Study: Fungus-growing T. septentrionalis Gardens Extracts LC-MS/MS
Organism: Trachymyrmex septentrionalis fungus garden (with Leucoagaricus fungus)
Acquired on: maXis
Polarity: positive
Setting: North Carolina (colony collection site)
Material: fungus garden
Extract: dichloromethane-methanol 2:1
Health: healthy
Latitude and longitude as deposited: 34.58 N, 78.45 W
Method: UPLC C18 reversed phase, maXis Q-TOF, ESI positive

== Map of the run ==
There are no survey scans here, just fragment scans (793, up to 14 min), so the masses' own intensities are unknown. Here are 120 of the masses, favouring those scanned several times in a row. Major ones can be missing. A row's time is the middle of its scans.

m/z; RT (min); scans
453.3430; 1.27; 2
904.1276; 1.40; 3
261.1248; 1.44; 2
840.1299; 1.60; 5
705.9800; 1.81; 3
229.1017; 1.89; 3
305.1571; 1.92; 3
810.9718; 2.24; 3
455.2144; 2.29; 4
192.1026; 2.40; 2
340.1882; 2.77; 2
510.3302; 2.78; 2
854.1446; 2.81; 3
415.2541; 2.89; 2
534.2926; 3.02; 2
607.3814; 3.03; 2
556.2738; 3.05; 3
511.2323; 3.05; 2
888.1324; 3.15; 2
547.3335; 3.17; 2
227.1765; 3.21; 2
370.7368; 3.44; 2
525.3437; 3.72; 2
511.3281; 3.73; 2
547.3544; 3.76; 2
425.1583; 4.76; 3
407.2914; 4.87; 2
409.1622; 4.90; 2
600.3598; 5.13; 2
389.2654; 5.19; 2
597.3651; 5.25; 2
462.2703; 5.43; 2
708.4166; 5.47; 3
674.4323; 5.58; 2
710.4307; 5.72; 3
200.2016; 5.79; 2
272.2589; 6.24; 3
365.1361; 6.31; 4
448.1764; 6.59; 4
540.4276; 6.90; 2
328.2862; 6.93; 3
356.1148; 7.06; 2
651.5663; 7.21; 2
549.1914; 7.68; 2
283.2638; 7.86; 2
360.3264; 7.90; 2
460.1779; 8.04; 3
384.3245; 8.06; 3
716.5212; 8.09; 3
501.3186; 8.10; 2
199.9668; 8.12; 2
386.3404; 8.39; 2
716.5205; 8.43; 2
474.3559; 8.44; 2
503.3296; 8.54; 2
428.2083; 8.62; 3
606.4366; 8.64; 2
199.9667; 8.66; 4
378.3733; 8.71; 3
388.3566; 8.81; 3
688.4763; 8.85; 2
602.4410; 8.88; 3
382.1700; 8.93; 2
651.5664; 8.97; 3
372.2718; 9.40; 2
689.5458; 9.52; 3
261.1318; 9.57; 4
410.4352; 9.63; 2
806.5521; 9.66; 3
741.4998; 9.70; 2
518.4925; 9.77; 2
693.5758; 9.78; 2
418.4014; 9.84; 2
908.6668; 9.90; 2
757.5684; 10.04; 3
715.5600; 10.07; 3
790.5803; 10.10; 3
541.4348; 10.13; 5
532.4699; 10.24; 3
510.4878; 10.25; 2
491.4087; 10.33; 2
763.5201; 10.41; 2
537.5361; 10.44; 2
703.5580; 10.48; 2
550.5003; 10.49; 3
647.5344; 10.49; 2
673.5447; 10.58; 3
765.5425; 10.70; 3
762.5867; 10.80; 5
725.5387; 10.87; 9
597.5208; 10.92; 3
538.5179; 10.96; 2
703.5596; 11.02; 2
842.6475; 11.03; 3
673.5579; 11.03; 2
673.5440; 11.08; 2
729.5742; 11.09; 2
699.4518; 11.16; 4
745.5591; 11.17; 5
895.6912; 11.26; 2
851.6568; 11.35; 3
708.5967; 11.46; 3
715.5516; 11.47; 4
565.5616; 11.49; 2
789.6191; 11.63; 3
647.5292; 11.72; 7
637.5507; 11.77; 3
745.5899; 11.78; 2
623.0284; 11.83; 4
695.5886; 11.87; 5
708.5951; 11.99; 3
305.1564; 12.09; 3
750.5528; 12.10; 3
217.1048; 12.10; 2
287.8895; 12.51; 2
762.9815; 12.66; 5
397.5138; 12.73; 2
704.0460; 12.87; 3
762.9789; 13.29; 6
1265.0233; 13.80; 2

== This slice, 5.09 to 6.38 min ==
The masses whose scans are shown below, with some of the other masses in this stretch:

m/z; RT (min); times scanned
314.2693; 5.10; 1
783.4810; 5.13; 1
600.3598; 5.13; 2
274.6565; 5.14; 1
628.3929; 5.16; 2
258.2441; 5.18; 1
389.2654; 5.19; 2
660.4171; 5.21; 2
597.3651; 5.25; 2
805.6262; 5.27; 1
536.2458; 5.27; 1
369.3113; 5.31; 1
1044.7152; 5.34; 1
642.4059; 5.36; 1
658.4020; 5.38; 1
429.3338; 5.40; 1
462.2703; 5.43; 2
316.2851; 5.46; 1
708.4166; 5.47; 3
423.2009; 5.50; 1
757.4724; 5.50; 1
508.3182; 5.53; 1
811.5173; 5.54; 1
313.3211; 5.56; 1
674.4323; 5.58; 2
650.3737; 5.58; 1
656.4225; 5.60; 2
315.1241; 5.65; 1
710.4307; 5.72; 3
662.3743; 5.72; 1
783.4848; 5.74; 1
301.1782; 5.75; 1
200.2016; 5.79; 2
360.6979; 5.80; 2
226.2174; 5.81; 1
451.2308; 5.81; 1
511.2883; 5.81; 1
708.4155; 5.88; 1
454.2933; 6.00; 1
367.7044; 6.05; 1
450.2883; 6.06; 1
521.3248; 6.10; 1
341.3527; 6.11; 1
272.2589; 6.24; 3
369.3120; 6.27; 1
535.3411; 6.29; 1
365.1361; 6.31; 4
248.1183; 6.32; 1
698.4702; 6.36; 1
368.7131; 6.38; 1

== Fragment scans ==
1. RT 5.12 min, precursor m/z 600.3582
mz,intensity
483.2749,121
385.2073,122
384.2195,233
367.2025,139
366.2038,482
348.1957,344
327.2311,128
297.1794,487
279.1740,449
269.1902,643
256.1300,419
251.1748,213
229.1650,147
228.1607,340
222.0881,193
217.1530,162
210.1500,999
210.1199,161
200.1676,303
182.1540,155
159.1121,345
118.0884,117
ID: Tentatively Stephensiolide A, CCCCCCCC(=O)NC1C(=O)NC(CO)C(=O)NC(CO)C(=O)NC(C(C)C)C(=O)NC(C(C)C)C(=O)OC1C or a related isomer (C28H49N5O9, [M+H]+). Likely class: Peptidomimetics.
Peaks: 483.2749 C27H37N3O5+• | 385.2073 C17H29N4O6+ | 366.2038 C18H28N3O5+ | 348.1957 C20H28O5+• | 327.2311 C22H31O2+ | 279.1740 C20H23O+ | 269.1902 C19H25O+ | 256.1300 C11H18N3O4+ | 251.1748 C14H23N2O2+ | 228.1607 C12H22NO3+ | 222.0881 C10H12N3O3+ | 210.1500 C12H20NO2+ | 210.1199 C5H16N5O4+ | 182.1540 C11H20NO+ | 159.1121 C7H15N2O2+

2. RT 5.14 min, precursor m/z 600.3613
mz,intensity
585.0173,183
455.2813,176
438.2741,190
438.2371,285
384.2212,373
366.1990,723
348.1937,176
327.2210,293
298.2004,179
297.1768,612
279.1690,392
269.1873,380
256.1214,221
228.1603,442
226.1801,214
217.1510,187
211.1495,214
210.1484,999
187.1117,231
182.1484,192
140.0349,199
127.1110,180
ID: Tentative composition C28H50N5O9+.
Peaks: 384.2212 C16H34NO9+ | 366.1990 C13H28N5O7+ | 348.1937 C18H26N3O4+ | 327.2210 C21H29NO2+• | 298.2004 C16H28NO4+ | 297.1768 C10H25N4O6+ | 269.1873 C14H25N2O3+ | 228.1603 C12H22NO3+ | 226.1801 C13H24NO2+ | 210.1484 C12H20NO2+ | 187.1117 C13H15O+ | 140.0349 C6H6NO3+ | 127.1110 C8H15O+
Candidates for C28H49N5O9 [M+H]+, with the chance of each: 32% Stephensiolide A, CCCCCCCC(=O)NC1C(=O)NC(CO)C(=O)NC(CO)C(=O)NC(C(C)C)C(=O)NC(C(C)C)C(=O)OC1C | 68% not listed

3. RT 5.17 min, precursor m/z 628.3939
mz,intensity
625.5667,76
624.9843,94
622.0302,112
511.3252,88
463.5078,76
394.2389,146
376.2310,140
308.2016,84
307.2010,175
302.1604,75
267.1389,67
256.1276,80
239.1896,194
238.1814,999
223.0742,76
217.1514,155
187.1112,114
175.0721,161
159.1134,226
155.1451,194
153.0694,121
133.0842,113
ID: Tentative composition C30H54N5O9+. A better scan would help confirm this.
Peaks: 376.2310 C18H34NO7+ | 307.2010 C17H27N2O3+ | 267.1389 C18H19O2+ | 256.1276 C11H18N3O4+ | 238.1814 C14H24NO2+ | 187.1112 C13H15O+ | 175.0721 C6H11N2O4+ | 159.1134 C7H15N2O2+ | 153.0694 C12H9+
Candidates for C30H53N5O9 [M+H]+, with the chance of each: 25% Stephensiolide C, CCCCCCCCCC(=O)NC1C(=O)NC(CO)C(=O)NC(CO)C(=O)NC(C(C)C)C(=O)NC(C(C)C)C(=O)OC1C | 75% not listed

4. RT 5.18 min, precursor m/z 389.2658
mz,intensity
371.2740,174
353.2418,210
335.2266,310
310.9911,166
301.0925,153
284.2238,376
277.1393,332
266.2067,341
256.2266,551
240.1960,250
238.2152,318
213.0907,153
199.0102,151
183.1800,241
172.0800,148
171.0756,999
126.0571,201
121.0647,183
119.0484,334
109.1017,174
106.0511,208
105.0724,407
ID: Tentative composition C19H37N2O6+. A better scan would help confirm this.
Peaks: 353.2418 C19H33N2O4+ | 284.2238 C16H30NO3+ | 277.1393 C11H21N2O6+ | 256.2266 C15H30NO2+ | 240.1960 C14H26NO2+ | 238.2152 C15H28NO+ | 213.0907 C14H13O2+ | 171.0756 C7H11N2O3+ | 121.0647 C8H9O+ | 119.0484 C8H7O+ | 109.1017 C8H13+ | 106.0511 C3H8NO3+

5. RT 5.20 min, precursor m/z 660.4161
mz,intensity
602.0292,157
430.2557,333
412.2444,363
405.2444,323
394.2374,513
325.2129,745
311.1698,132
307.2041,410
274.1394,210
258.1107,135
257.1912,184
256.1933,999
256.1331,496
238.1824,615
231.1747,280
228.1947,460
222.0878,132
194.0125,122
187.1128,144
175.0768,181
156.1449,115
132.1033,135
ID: Tentative composition C31H58N5O10+.
Peaks: 430.2557 C20H36N3O7+ | 412.2444 C20H34N3O6+ | 394.2374 C22H34O6+• | 325.2129 C17H29N2O4+ | 274.1394 C11H20N3O5+ | 257.1912 C18H25O+ | 256.1933 C17H24N2+• | 256.1331 C16H18NO2+ | 231.1747 C16H23O+ | 222.0878 C10H12N3O3+ | 187.1128 C13H15O+ | 175.0768 C11H11O2+ | 132.1033 C6H14NO2+

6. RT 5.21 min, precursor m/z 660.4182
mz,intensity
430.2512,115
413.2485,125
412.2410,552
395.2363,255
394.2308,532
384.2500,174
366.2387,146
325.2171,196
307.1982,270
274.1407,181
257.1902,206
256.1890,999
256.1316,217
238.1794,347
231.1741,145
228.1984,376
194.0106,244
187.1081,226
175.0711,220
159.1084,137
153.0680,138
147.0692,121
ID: Tentative composition C31H58N5O10+.
Peaks: 430.2512 C15H36N5O9+ | 413.2485 C17H37N2O9+ | 412.2410 C15H34N5O8+ | 384.2500 C19H34N3O5+ | 366.2387 C19H32N3O4+ | 325.2171 C22H29O2+ | 307.1982 C12H27N4O5+ | 274.1407 C11H20N3O5+ | 238.1794 C14H24NO2+ | 231.1741 C16H23O+ | 187.1081 C8H15N2O3+ | 175.0711 C6H11N2O4+ | 147.0692 C9H9NO+•

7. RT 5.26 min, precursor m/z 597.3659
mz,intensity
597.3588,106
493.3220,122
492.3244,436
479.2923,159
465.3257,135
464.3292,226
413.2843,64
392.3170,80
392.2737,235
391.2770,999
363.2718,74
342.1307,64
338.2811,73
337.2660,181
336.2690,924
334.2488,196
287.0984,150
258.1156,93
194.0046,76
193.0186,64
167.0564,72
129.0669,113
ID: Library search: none. No confident formula. Losses from the precursor: C5H8O4 to 465.3257.

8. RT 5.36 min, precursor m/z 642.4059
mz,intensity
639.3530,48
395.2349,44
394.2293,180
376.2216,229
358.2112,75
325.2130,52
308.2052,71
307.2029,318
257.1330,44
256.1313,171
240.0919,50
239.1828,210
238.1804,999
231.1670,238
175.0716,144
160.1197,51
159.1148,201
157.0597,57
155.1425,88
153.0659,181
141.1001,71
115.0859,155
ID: C31H56N5O9+; most likely C31H55N5O9 as [M+H]+. No structure assigned. Likely class: Peptidomimetics.
Peaks: 394.2293 C15H32N5O7+ | 358.2112 C15H28N5O5+ | 325.2130 C17H29N2O4+ | 307.2029 C17H27N2O3+ | 238.1804 C14H24NO2+ | 175.0716 C6H11N2O4+ | 155.1425 C10H19O+ | 153.0659 C7H9N2O2+ | 115.0859 C5H11N2O+
Candidates for C31H55N5O9 [M+H]+, with the chance of each: 16% Stephensiolide D, CCCCCCCCCC(=O)NC1C(=O)NC(CO)C(=O)NC(CO)C(=O)NC(C(C)C)C(=O)NC(C(C)CC)C(=O)OC1C | 84% not listed

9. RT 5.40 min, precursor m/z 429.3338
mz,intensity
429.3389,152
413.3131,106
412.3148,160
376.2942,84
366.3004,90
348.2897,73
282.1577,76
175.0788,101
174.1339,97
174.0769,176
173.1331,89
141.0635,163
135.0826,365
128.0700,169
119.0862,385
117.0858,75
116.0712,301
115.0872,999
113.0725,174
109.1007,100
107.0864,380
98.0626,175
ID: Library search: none. Candidate ion formulas, none certain: C23H45N2O5+, score 0.10. By mass alone: 174.1339 C6H16N5O+, 173.1331 C13H17+, 119.0862 C9H11+, 116.0712 C5H10NO2+, 115.0872 C5H11N2O+, 107.0864 C8H11+.

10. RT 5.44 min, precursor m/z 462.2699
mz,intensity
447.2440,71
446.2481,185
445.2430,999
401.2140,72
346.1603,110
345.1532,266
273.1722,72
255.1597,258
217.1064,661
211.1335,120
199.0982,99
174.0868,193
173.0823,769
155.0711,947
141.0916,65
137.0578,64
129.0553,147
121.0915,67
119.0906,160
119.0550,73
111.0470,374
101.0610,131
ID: Tentative composition C22H40NO9+.
Peaks: 445.2430 C22H37O9+ | 346.1603 C16H26O8+• | 345.1532 C16H25O8+ | 255.1597 C14H23O4+ | 217.1064 C10H17O5+ | 211.1335 C12H19O3+ | 199.0982 C10H15O4+ | 173.0823 C8H13O4+ | 155.0711 C8H11O3+ | 141.0916 C8H13O2+ | 129.0553 C6H9O3+ | 101.0610 C5H9O2+

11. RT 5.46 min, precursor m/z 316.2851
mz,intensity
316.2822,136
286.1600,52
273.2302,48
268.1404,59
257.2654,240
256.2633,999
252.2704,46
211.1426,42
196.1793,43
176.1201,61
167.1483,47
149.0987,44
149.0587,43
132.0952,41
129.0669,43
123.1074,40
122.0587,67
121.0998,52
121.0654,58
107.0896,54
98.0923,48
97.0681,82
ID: Tentative composition C18H38NO3+.
Peaks: 316.2822 precursor | 256.2633 C16H34NO+ | 252.2704 C17H34N+ | 121.0654 C8H9O+

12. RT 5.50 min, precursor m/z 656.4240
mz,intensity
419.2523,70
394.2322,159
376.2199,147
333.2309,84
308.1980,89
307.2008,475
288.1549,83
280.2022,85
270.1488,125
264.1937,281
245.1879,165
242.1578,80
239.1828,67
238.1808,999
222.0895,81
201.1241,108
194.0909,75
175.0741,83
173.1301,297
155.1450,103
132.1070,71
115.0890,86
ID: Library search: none. Candidate ion formulas, none certain: C33H64NNaO8P+, score 0.33.

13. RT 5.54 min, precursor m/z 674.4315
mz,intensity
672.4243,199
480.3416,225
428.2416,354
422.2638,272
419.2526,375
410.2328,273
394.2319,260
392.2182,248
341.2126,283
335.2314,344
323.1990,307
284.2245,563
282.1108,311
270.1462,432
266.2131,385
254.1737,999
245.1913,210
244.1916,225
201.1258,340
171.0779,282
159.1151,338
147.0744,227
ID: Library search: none. Candidate ion formulas, none certain: C33H66NNaO9P+, score 0.20.

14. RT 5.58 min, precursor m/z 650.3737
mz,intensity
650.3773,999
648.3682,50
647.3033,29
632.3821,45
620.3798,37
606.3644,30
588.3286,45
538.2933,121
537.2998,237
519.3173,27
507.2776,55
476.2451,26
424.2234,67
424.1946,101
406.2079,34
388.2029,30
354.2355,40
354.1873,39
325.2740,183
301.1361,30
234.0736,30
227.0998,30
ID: Tentative composition C30H53N5NaO9+. This ion alone may not settle the call.
Peaks: 650.3773 precursor | 606.3644 C29H51N4NaO8+• | 588.3286 C29H47N3NaO8+ | 537.2998 C27H46NaO9+ | 507.2776 C23H40N4NaO7+

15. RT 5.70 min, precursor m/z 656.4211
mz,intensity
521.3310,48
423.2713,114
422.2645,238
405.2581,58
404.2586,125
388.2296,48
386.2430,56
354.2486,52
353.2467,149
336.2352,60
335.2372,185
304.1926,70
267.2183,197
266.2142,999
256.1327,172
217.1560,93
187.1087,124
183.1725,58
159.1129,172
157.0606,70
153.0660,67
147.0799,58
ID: Tentative composition C32H58N5O9+.
Peaks: 405.2581 C19H37N2O7+ | 404.2586 C24H36O5+• | 388.2296 C14H34N3O9+ | 386.2430 C17H32N5O5+ | 353.2467 C24H33O2+ | 335.2372 C24H31O+ | 304.1926 C18H26NO3+ | 256.1327 C16H18NO2+ | 217.1560 C10H21N2O3+ | 187.1087 C8H15N2O3+ | 159.1129 C7H15N2O2+ | 157.0606 C6H9N2O3+ | 153.0660 C7H9N2O2+ | 147.0799 C10H11O+

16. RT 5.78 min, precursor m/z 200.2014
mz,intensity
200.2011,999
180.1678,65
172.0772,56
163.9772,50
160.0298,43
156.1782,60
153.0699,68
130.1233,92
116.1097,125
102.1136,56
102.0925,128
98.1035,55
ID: C12H26NO+; most likely C12H25NO as [M+H]+. No structure assigned.

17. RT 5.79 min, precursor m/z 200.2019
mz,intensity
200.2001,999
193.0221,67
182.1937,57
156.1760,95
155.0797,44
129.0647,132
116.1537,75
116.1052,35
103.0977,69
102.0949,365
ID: Ion formula C12H26NO+; adduct and structure open. A better scan would help confirm this.

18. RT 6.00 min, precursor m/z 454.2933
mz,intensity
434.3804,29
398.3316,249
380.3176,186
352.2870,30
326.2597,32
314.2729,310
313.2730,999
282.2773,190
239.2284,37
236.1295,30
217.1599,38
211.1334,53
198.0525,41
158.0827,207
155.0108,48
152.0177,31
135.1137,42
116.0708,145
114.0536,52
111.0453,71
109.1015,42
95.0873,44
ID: Fragments are those of a lysophosphatidylethanolamine. Mass fits LPE 16:0, C21H44NO7P, as [M+H]+. Branching and the place of the chain on the backbone are not determined.
Peaks: 313.2730 C19H37O3+ | 282.2773 C18H36NO+ | 211.1334 C12H19O3+ | 198.0525 C5H13NO5P+ | 155.0108 C3H8O5P+ | 116.0708 C5H10NO2+ | 111.0453 C6H7O2+ | 109.1015 C8H13+

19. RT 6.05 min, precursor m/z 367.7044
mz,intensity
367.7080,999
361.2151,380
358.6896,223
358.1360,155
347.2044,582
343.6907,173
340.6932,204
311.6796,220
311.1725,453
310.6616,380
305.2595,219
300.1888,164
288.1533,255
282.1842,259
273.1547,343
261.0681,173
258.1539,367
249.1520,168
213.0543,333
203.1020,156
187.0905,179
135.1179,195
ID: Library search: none. No confident formula. Losses from the precursor: HCN to 340.6932. By mass alone: 135.1179 C10H15+.

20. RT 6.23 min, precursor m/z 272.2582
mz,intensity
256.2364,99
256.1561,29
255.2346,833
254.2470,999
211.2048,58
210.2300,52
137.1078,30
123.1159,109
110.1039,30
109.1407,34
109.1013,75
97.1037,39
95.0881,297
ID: Tentative composition C16H34NO2+. A better scan would help confirm this.

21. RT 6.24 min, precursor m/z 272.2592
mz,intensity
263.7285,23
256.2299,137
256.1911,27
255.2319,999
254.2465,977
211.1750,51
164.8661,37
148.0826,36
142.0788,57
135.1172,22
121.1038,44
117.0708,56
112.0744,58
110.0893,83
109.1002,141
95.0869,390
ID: C16H34NO2+; most likely C16H33NO2 as [M+H]+. No structure assigned.
Peaks: 255.2319 C16H31O2+ | 254.2465 C16H32NO+ | 109.1002 C8H13+ | 95.0869 C7H11+

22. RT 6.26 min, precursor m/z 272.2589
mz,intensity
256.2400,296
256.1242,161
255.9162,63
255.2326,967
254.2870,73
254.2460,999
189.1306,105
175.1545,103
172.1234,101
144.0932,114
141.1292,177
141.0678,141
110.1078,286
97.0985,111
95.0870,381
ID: Tentatively Myristoyl Ethanolamide, CCCCCCCCCCCCCC(=O)NCCO or a related isomer (C16H33NO2, [M+H]+).
Peaks: 255.2326 C16H31O2+ | 254.2460 C16H32NO+
Candidates for C16H33NO2 [M+H]+, with the chance of each: 18% Myristoyl Ethanolamide, CCCCCCCCCCCCCC(=O)NCCO | 82% not listed

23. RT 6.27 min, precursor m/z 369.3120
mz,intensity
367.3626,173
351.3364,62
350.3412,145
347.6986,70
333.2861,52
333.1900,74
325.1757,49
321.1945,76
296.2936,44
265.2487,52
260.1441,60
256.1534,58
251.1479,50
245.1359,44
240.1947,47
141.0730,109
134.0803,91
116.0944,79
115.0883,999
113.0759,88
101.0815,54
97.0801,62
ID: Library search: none. No confident formula. By mass alone: 134.0803 C5H12NO3+, 101.0815 C3H9N4+.

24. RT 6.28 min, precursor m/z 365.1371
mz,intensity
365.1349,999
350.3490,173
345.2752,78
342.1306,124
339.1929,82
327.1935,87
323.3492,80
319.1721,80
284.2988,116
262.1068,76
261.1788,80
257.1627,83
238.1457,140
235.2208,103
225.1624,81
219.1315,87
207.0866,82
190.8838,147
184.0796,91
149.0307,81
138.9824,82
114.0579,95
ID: Ion formula C20H22NaO5+; adduct and structure open. This ion alone may not settle the call.

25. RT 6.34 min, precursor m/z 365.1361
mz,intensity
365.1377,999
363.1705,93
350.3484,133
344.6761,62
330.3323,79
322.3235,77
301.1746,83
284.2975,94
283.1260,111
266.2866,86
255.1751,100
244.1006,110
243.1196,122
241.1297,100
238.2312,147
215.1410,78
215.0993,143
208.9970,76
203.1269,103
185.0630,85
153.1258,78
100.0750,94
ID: Ion formula C20H22NaO5+; adduct and structure open. This ion alone may not settle the call.

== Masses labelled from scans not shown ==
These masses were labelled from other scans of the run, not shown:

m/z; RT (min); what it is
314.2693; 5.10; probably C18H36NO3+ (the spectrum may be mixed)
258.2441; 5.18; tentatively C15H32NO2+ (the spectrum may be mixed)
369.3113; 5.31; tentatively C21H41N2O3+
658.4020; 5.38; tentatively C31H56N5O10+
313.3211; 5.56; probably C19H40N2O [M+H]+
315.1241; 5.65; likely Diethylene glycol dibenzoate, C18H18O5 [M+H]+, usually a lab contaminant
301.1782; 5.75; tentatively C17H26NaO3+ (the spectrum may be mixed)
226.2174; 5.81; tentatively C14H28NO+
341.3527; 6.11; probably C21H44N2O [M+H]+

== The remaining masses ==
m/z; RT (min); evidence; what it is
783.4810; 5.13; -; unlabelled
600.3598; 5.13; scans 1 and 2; tentatively Stephensiolide A or an isomer, C28H49N5O9 [M+H]+
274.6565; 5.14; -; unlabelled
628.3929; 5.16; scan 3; tentatively C30H54N5O9+
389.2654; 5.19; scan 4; tentatively C19H37N2O6+
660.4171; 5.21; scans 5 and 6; tentatively C31H58N5O10+
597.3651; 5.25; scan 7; unlabelled
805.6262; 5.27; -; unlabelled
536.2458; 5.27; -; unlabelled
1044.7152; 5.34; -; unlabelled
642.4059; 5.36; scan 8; probably C31H55N5O9 [M+H]+
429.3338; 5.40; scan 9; unlabelled
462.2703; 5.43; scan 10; tentatively C22H40NO9+
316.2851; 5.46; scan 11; tentatively C18H38NO3+
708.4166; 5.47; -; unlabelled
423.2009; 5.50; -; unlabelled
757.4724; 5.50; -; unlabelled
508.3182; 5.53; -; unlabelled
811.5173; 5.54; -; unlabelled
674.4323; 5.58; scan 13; unlabelled
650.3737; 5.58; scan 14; tentatively C30H53N5NaO9+
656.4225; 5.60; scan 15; tentatively C32H58N5O9+
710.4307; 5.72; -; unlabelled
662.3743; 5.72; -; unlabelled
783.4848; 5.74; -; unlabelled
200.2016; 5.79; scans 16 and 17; probably C12H25NO [M+H]+
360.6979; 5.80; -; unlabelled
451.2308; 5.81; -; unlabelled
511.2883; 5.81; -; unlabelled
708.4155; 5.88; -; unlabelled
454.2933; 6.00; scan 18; LPE 16:0, C21H44NO7P [M+H]+
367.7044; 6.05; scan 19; unlabelled
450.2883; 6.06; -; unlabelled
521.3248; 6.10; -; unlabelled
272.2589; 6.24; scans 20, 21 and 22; tentatively Myristoyl Ethanolamide or an isomer, C16H33NO2 [M+H]+
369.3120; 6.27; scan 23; unlabelled
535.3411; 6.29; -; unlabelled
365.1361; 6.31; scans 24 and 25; probably C20H22NaO5+
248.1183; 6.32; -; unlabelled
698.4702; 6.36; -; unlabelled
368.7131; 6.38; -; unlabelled